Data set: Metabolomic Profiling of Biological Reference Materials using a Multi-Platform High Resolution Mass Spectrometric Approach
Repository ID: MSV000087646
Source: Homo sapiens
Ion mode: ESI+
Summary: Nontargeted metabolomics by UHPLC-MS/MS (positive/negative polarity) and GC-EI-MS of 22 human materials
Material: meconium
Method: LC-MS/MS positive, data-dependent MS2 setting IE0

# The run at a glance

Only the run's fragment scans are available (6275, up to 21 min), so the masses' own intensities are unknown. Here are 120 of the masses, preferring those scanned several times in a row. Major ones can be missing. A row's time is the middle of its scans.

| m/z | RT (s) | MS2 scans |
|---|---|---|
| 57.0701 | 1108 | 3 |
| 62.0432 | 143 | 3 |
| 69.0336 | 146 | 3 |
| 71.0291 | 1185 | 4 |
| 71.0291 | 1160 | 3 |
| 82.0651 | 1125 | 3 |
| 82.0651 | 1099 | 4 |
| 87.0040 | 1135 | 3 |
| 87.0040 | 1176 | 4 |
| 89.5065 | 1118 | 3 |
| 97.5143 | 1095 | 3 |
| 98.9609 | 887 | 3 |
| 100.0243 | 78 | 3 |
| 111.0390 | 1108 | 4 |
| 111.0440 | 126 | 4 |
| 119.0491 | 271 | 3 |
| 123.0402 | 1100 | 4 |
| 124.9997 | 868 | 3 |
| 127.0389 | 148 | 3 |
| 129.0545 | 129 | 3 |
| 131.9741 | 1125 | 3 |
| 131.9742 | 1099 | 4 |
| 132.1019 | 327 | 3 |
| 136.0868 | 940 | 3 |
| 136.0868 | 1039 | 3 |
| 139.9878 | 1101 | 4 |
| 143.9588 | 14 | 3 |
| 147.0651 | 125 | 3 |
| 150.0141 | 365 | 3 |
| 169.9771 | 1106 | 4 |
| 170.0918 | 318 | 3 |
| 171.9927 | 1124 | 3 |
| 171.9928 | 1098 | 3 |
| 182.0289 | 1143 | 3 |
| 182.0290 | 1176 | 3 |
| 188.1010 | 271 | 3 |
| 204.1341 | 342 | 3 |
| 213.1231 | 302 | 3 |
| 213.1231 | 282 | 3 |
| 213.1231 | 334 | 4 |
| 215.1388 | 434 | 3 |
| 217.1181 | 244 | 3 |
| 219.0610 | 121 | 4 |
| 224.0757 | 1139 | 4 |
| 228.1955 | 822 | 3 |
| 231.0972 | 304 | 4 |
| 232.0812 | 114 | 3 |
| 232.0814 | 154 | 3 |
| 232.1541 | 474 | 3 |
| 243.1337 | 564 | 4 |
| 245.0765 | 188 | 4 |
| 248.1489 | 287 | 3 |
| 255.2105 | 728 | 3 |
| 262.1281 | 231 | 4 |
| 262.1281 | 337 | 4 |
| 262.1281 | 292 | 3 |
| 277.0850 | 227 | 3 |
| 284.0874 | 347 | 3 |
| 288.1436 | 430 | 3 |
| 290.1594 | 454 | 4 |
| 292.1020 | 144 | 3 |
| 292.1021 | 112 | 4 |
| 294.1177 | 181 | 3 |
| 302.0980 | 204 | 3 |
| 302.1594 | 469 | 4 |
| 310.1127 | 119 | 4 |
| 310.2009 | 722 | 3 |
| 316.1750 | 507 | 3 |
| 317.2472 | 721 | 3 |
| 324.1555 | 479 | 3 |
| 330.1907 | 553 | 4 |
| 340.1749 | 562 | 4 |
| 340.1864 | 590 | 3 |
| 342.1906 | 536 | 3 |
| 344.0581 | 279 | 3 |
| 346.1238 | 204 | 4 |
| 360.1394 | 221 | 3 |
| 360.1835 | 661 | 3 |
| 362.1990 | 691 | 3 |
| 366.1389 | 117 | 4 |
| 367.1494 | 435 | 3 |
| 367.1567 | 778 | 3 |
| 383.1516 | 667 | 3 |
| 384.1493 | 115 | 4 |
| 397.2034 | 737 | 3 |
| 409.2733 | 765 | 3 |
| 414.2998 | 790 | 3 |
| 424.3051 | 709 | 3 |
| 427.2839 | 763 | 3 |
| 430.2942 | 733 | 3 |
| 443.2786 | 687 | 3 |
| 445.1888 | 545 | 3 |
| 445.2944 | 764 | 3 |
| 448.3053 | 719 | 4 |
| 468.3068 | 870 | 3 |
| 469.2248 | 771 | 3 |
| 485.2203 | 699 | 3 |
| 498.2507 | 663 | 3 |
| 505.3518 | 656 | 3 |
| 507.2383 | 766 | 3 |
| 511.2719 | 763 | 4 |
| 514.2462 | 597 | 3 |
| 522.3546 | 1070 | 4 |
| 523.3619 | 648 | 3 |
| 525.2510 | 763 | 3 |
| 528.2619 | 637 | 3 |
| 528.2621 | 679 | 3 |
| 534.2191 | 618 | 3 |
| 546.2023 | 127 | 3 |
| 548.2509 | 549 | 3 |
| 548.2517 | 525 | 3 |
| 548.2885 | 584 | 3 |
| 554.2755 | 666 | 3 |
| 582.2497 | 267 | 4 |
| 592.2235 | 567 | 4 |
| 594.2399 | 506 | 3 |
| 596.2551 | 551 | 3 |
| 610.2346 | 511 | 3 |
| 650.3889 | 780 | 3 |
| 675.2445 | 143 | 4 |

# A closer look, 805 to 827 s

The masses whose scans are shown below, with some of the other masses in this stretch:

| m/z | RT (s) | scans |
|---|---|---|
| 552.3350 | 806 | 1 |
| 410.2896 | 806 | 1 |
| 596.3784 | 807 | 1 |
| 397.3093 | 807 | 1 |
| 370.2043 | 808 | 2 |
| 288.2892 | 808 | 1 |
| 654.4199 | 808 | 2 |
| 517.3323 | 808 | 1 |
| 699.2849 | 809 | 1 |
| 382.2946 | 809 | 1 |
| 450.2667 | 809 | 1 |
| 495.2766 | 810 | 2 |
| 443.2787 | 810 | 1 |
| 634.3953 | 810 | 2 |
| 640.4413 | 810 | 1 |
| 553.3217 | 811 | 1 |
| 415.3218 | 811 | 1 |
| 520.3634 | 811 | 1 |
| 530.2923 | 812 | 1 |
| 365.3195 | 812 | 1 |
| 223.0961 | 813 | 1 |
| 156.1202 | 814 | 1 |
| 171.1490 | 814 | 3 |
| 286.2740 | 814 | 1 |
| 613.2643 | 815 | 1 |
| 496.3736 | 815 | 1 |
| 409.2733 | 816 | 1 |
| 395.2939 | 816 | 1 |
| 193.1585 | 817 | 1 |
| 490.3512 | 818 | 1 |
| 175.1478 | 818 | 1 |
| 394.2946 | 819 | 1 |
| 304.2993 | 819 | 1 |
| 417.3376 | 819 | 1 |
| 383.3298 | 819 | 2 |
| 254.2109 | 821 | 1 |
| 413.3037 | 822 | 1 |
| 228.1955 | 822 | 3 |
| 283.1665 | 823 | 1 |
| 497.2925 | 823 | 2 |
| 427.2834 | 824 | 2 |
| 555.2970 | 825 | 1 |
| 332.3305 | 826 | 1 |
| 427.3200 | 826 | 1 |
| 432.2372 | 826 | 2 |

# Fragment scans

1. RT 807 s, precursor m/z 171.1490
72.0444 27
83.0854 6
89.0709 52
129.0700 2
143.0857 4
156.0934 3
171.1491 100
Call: Likely formula C9H18N2O ([M+H]+, ion C9H19N2O+). (p = 0.89).
Chance of each structure for C9H18N2O [M+H]+: 3-Cyclohexyl-1,1-dimethylurea, CN(C)C(=O)NC1CCCCC1, p=0.28 | something else, p=0.72
Fragment ions: 72.0444 C3H6NO+ | 83.0854 C6H11+ | 89.0709 C3H9N2O+ | 171.1491 C9H19N2O+ (precursor)

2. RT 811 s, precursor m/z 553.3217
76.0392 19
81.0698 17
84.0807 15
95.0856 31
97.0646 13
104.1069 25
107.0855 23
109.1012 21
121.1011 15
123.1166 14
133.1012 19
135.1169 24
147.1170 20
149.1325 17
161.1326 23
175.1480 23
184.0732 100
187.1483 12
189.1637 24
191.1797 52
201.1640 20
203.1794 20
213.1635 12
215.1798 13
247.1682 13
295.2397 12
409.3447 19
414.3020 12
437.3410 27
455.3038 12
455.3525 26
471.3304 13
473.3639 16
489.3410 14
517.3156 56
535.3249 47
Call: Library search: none. No formula scored well. Mass differences fit SO3 to 473.3639. By mass alone: 161.1326 C12H17+, 149.1325 C11H17+, 147.1170 C11H15+, 135.1169 C10H15+, 133.1012 C10H13+, 123.1166 C9H15+, 121.1011 C9H13+, 109.1012 C8H13+, 107.0855 C8H11+, 104.1069 C5H14NO+, 97.0646 C6H9O+, 95.0856 C7H11+, 84.0807 C5H10N+, 81.0698 C6H9+, 76.0392 C2H6NO2+. Commonly read as 104.1069 (choline), 84.0807 (lysine or pipecolate immonium), though other structures fit.

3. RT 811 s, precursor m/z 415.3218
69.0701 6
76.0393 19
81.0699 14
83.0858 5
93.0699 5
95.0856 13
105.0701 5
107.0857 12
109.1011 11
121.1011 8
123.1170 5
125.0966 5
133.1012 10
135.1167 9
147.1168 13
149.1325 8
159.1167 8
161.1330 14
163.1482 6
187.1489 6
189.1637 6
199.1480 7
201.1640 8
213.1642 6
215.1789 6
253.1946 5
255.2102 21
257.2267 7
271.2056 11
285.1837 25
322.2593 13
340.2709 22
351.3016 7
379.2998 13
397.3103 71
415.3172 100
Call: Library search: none. No formula scored well. Mass differences fit 2 H2O to 379.2998. By mass alone: 163.1482 C12H19+, 161.1330 C12H17+, 159.1167 C12H15+, 149.1325 C11H17+, 147.1168 C11H15+, 135.1167 C10H15+, 133.1012 C10H13+, 125.0966 C8H13O+, 123.1170 C9H15+, 121.1011 C9H13+, 109.1011 C8H13+, 107.0857 C8H11+, 105.0701 C8H9+, 95.0856 C7H11+, 93.0699 C7H9+, 83.0858 C6H11+, 81.0699 C6H9+, 76.0393 C2H6NO2+, 69.0701 C5H9+.

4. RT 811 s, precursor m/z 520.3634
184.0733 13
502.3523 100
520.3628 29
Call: Best ion formula, uncertain: C30H50NO6+. (p = 0.81).
Fragment ions: 502.3523 C30H48NO5+ | 520.3628 C30H50NO6+ (precursor)

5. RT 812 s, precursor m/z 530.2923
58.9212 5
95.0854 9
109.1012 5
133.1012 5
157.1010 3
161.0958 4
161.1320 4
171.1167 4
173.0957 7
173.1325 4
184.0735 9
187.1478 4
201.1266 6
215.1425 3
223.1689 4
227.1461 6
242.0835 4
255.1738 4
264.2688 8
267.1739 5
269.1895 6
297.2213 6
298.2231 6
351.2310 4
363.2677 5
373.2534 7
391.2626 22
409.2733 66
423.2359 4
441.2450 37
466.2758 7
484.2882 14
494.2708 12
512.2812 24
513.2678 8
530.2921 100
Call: Best ion formula, uncertain: C30H44NO5S+. (p = 0.76).
Fragment ions: 95.0854 C7H11+ | 109.1012 C8H13+ | 133.1012 C10H13+ | 157.1010 C12H13+ | 161.0958 C11H13O+ | 161.1320 C12H17+ | 171.1167 C13H15+ | 173.0957 C12H13O+ | 173.1325 C13H17+ | 187.1478 C14H19+ | 201.1266 C14H17O+ | 215.1425 C15H19O+ | 223.1689 C14H23O2+ | 227.1461 C13H23OS+ | 242.0835 C11H16NO3S+ | 255.1738 C18H23O+ | 264.2688 C18H34N+ | 267.1739 C19H23O+ | 269.1895 C19H25O+ | 297.2213 C21H29O+ | 351.2310 C24H31O2+ | 363.2677 C26H35O+ | 373.2534 C27H33O+ | 391.2626 C27H35O2+ | 409.2733 C27H37O3+ | 423.2359 C27H35O2S+ | 441.2450 C27H37O3S+ | 466.2758 C29H40NO2S+ | 484.2882 C29H42NO3S+ | 494.2708 C30H40NO3S+ | 512.2812 C30H42NO4S+ | 513.2678 C30H41O5S+ | 530.2921 C30H44NO5S+ (precursor)

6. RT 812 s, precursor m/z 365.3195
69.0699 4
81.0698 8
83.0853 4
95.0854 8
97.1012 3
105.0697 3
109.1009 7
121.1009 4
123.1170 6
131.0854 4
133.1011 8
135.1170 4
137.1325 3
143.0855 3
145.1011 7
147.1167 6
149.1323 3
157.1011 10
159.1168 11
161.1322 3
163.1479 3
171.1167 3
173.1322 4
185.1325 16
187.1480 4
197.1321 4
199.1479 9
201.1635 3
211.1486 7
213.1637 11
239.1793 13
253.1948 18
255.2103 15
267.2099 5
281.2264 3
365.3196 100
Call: Best ion formula, uncertain: C27H41+. (p = 0.82).
Chance of each structure for C27H44O2 [M+H-2H2O]+: CC(C)CC=CC(C)C1C(O)CC2C3CC=C4CC(O)CCC4(C)C3CCC21C, p=0.25 | CC(C)=CCC(O)C(C)C1CCC2C3CC=C4CC(O)CCC4(C)C3CCC12C, p=0.05 | CC(C)CC=CC(C)C1CCC2=C3C(O)CC4CC(O)CCC4(C)C3CCC21C, p=0.04 | CC(C)CC=CC(C)(O)C1CCC2C3CC=C4CC(O)CCC4(C)C3CCC21C, p=0.04 | CC(C)=CCCC(C)C1(O)CCC2C3CC=C4CC(O)CCC4(C)C3CCC21C, p=0.03 | something else, p=0.59
Fragment ions: 69.0699 C5H9+ | 81.0698 C6H9+ | 83.0853 C6H11+ | 95.0854 C7H11+ | 97.1012 C7H13+ | 105.0697 C8H9+ | 109.1009 C8H13+ | 121.1009 C9H13+ | 123.1170 C9H15+ | 131.0854 C10H11+ | 133.1011 C10H13+ | 135.1170 C10H15+ | 137.1325 C10H17+ | 143.0855 C11H11+ | 145.1011 C11H13+ | 147.1167 C11H15+ | 149.1323 C11H17+ | 157.1011 C12H13+ | 159.1168 C12H15+ | 161.1322 C12H17+ | 163.1479 C12H19+ | 171.1167 C13H15+ | 173.1322 C13H17+ | 185.1325 C14H17+ | 187.1480 C14H19+ | 197.1321 C15H17+ | 199.1479 C15H19+ | 201.1635 C15H21+ | 211.1486 C16H19+ | 213.1637 C16H21+ | 239.1793 C18H23+ | 253.1948 C19H25+ | 255.2103 C19H27+ | 267.2099 C20H27+ | 281.2264 C21H29+ | 365.3196 C27H41+ (precursor)

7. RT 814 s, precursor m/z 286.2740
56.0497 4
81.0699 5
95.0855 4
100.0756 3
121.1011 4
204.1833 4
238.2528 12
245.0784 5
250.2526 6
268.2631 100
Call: Likely formula C17H35NO2 ([M+H]+, ion C17H36NO2+). (p = 0.97). Likely class: Organooxygen compounds.
Fragment ions: 81.0699 C6H9+ | 121.1011 C9H13+ | 238.2528 C16H32N+ | 250.2526 C17H32N+ | 268.2631 C17H34NO+

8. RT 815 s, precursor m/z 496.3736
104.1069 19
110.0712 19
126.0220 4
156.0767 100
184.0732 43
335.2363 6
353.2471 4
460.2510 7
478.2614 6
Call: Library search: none. No formula scored well. By mass alone: 156.0767 C6H10N3O2+, 110.0712 C5H8N3+, 104.1069 C5H14NO+. Commonly read as 110.0712 (histidine immonium), 104.1069 (choline), though other structures fit.

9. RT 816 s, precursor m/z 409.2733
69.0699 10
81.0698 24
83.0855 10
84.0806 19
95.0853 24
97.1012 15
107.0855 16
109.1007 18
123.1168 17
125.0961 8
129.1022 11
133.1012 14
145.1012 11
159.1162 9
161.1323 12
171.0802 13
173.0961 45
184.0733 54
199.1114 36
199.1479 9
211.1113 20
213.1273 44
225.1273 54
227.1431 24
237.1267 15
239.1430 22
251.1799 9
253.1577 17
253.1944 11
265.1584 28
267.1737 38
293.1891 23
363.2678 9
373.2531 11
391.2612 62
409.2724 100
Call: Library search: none. No formula scored well. Mass differences fit 2 H2O to 373.2531, CH2O2 to 363.2678. By mass alone: 161.1323 C12H17+, 159.1162 C12H15+, 145.1012 C11H13+, 133.1012 C10H13+, 129.1022 C6H13N2O+, 125.0961 C8H13O+, 123.1168 C9H15+, 109.1007 C8H13+, 107.0855 C8H11+, 97.1012 C7H13+, 95.0853 C7H11+, 84.0806 C5H10N+, 83.0855 C6H11+, 81.0698 C6H9+, 69.0699 C5H9+. Commonly read as 84.0806 (lysine or pipecolate immonium), though other structures fit.

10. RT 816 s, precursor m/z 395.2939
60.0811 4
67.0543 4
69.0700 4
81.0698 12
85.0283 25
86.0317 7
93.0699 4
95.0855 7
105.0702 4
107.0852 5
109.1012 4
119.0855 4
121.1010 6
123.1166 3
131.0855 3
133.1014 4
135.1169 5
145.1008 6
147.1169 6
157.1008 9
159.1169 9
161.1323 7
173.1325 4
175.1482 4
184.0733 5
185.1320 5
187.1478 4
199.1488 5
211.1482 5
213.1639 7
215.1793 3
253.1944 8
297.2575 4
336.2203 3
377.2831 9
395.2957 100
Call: Best ion formula, uncertain: C27H39O2+. This scan alone may not settle the call. (p = 0.90).
Fragment ions: 67.0543 C5H7+ | 69.0700 C5H9+ | 81.0698 C6H9+ | 85.0283 C4H5O2+ | 93.0699 C7H9+ | 95.0855 C7H11+ | 105.0702 C8H9+ | 107.0852 C8H11+ | 109.1012 C8H13+ | 119.0855 C9H11+ | 121.1010 C9H13+ | 123.1166 C9H15+ | 131.0855 C10H11+ | 133.1014 C10H13+ | 135.1169 C10H15+ | 145.1008 C11H13+ | 147.1169 C11H15+ | 157.1008 C12H13+ | 159.1169 C12H15+ | 161.1323 C12H17+ | 173.1325 C13H17+ | 175.1482 C13H19+ | 185.1320 C14H17+ | 187.1478 C14H19+ | 199.1488 C15H19+ | 211.1482 C16H19+ | 213.1639 C16H21+ | 215.1793 C16H23+ | 253.1944 C19H25+ | 297.2575 C22H33+ | 377.2831 C27H37O+ | 395.2957 C27H39O2+ (precursor)

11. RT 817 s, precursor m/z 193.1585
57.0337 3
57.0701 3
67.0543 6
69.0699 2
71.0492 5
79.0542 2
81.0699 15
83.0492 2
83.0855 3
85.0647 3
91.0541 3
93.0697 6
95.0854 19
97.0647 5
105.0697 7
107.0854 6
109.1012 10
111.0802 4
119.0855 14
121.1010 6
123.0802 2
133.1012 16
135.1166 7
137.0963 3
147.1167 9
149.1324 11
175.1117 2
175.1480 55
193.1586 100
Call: The ion is C13H21O+. May be an in-source fragment. (p = 1.00).
Fragment ions: 57.0337 C3H5O+ | 57.0701 C4H9+ | 67.0543 C5H7+ | 69.0699 C5H9+ | 71.0492 C4H7O+ | 81.0699 C6H9+ | 83.0855 C6H11+ | 85.0647 C5H9O+ | 91.0541 C7H7+ | 93.0697 C7H9+ | 95.0854 C7H11+ | 97.0647 C6H9O+ | 105.0697 C8H9+ | 107.0854 C8H11+ | 109.1012 C8H13+ | 111.0802 C7H11O+ | 119.0855 C9H11+ | 121.1010 C9H13+ | 123.0802 C8H11O+ | 133.1012 C10H13+ | 135.1166 C10H15+ | 137.0963 C9H13O+ | 147.1167 C11H15+ | 149.1324 C11H17+ | 175.1480 C13H19+ | 193.1586 C13H21O+ (precursor)

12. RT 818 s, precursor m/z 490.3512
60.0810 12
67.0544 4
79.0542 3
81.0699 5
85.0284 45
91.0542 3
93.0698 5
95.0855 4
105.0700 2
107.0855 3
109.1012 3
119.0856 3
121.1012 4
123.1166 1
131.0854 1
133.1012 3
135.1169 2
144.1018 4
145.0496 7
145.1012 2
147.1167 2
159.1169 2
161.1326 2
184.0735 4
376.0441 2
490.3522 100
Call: A weak lead: CAR 22:5;O, C29H47NO5, [M+H]+. (p = 0.51).
Fragment ions: 60.0810 C3H10N+ | 67.0544 C5H7+ | 79.0542 C6H7+ | 81.0699 C6H9+ | 85.0284 C4H5O2+ | 91.0542 C7H7+ | 93.0698 C7H9+ | 95.0855 C7H11+ | 105.0700 C8H9+ | 107.0855 C8H11+ | 109.1012 C8H13+ | 119.0856 C9H11+ | 121.1012 C9H13+ | 133.1012 C10H13+ | 135.1169 C10H15+ | 144.1018 C7H14NO2+ | 145.0496 C6H9O4+ | 145.1012 C11H13+ | 147.1167 C11H15+ | 161.1326 C12H17+ | 490.3522 C29H48NO5+ (precursor)

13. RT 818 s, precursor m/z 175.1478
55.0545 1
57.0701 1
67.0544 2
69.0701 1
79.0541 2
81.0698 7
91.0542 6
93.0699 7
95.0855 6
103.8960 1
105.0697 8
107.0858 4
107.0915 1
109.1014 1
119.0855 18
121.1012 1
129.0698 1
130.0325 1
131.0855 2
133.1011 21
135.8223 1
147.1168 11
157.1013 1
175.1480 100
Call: The ion is C13H19+. May be an in-source fragment. (p = 1.00).
Fragment ions: 57.0701 C4H9+ | 67.0544 C5H7+ | 69.0701 C5H9+ | 79.0541 C6H7+ | 81.0698 C6H9+ | 91.0542 C7H7+ | 93.0699 C7H9+ | 95.0855 C7H11+ | 105.0697 C8H9+ | 107.0858 C8H11+ | 109.1014 C8H13+ | 119.0855 C9H11+ | 121.1012 C9H13+ | 131.0855 C10H11+ | 133.1011 C10H13+ | 147.1168 C11H15+ | 175.1480 C13H19+ (precursor)

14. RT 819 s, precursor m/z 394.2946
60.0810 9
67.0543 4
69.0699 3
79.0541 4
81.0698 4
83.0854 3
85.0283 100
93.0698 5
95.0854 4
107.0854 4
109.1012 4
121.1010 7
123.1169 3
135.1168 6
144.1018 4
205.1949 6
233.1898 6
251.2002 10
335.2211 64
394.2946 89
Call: Level 3: CAR 16:3 | C23H39NO4 | [M+H]+. Double-bond position and branching are not determined.
Fragment ions: 60.0810 C3H10N+ | 81.0698 C6H9+ | 85.0283 C4H5O2+ | 93.0698 C7H9+ | 95.0854 C7H11+ | 121.1010 C9H13+ | 135.1168 C10H15+ | 205.1949 C15H25+ | 233.1898 C16H25O+ | 251.2002 C16H27O2+ | 335.2211 C20H31O4+ | 394.2946 C23H40NO4+ (precursor)

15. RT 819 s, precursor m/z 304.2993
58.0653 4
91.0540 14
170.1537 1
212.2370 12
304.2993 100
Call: [M]+ of C21H38N: Benzododecinium, CCCCCCCCCCCC[N+](C)(C)Cc1ccccc1, or an isomer much like it. (p = 0.96). Likely class: Benzene and substituted derivatives.
Fragment ions: 58.0653 C3H8N+ | 91.0540 C7H7+ | 212.2370 C14H30N+ | 304.2993 C21H38N+ (precursor)

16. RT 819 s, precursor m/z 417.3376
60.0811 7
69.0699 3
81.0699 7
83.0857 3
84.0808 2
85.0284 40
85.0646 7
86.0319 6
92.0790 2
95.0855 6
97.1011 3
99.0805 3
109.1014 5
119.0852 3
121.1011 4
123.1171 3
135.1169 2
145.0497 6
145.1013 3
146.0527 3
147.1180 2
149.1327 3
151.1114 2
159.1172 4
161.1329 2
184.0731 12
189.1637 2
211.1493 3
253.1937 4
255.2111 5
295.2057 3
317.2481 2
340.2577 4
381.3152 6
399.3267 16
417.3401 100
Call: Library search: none. No formula scored well. Mass differences fit H2O to 399.3267. By mass alone: 161.1329 C12H17+, 159.1172 C12H15+, 149.1327 C11H17+, 145.1013 C11H13+, 145.0497 C6H9O4+, 135.1169 C10H15+, 123.1171 C9H15+, 121.1011 C9H13+, 119.0852 C9H11+, 109.1014 C8H13+, 99.0805 C6H11O+, 97.1011 C7H13+, 95.0855 C7H11+, 85.0646 C5H9O+, 85.0284 C4H5O2+, 84.0808 C5H10N+, 83.0857 C6H11+, 81.0699 C6H9+, 69.0699 C5H9+, 60.0811 C3H10N+. Commonly read as 85.0284 (the acylcarnitine marker), though other structures fit.

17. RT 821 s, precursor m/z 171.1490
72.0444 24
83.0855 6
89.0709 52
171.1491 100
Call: Likely formula C9H18N2O ([M+H]+, ion C9H19N2O+). (p = 0.90).
Chance of each structure for C9H18N2O [M+H]+: 3-Cyclohexyl-1,1-dimethylurea, CN(C)C(=O)NC1CCCCC1, p=0.28 | something else, p=0.72
Fragment ions: 72.0444 C3H6NO+ | 83.0855 C6H11+ | 89.0709 C3H9N2O+ | 171.1491 C9H19N2O+ (precursor)

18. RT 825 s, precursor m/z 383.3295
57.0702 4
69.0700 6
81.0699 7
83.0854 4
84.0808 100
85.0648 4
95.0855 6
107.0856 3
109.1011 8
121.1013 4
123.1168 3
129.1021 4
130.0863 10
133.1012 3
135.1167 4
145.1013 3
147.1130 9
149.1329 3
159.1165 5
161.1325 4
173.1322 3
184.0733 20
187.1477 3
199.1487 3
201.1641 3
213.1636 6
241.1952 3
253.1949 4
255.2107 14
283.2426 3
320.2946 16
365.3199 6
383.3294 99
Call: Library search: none. No formula scored well. By mass alone: 159.1165 C12H15+, 147.1130 C6H15N2O2+, 130.0863 C6H12NO2+, 109.1011 C8H13+, 95.0855 C7H11+, 84.0808 C5H10N+, 81.0699 C6H9+, 69.0700 C5H9+. Commonly read as 84.0808 (lysine or pipecolate immonium), though other structures fit.

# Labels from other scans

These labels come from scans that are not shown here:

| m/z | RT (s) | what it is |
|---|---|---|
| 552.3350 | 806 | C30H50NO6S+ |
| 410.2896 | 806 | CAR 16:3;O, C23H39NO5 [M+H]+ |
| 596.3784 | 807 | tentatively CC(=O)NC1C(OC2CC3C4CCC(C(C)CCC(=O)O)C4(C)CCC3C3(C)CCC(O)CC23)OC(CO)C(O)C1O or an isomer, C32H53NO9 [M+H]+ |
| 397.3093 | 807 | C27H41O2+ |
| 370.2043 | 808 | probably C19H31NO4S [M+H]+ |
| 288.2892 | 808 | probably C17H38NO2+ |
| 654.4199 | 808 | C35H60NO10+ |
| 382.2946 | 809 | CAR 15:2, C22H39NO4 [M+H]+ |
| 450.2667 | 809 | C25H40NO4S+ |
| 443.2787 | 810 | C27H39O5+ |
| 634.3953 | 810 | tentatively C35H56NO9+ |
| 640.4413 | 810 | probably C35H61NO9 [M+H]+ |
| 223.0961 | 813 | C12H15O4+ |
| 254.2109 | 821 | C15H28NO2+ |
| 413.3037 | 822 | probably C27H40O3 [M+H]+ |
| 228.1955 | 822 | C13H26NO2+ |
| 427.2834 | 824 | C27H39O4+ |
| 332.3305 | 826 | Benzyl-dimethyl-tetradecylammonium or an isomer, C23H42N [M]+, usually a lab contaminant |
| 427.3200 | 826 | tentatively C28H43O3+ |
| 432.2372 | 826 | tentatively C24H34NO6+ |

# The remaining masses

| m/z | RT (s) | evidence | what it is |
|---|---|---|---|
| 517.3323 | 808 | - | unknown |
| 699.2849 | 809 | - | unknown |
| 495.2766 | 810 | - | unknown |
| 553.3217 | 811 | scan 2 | unknown |
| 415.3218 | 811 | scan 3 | unknown |
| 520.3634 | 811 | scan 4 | tentatively C30H50NO6+ |
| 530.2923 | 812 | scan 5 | tentatively C30H44NO5S+ |
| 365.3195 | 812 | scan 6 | tentatively C27H41+ |
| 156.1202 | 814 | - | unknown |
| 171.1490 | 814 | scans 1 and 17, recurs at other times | probably C9H18N2O [M+H]+ (perhaps background, or a peak's tail) |
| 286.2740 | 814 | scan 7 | probably C17H35NO2 [M+H]+ |
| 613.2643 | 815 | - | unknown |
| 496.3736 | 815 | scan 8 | unknown |
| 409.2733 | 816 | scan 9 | unknown |
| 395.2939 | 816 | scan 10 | tentatively C27H39O2+ |
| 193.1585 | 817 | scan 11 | C13H21O+ |
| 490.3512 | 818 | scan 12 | tentatively CAR 22:5;O, C29H47NO5 [M+H]+ |
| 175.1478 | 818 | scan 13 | C13H19+ |
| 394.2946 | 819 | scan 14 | CAR 16:3, C23H39NO4 [M+H]+ |
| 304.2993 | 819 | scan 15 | Benzododecinium or an isomer, C21H38N [M]+, usually a lab contaminant |
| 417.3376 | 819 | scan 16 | unknown |
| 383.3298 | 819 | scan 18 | unknown |
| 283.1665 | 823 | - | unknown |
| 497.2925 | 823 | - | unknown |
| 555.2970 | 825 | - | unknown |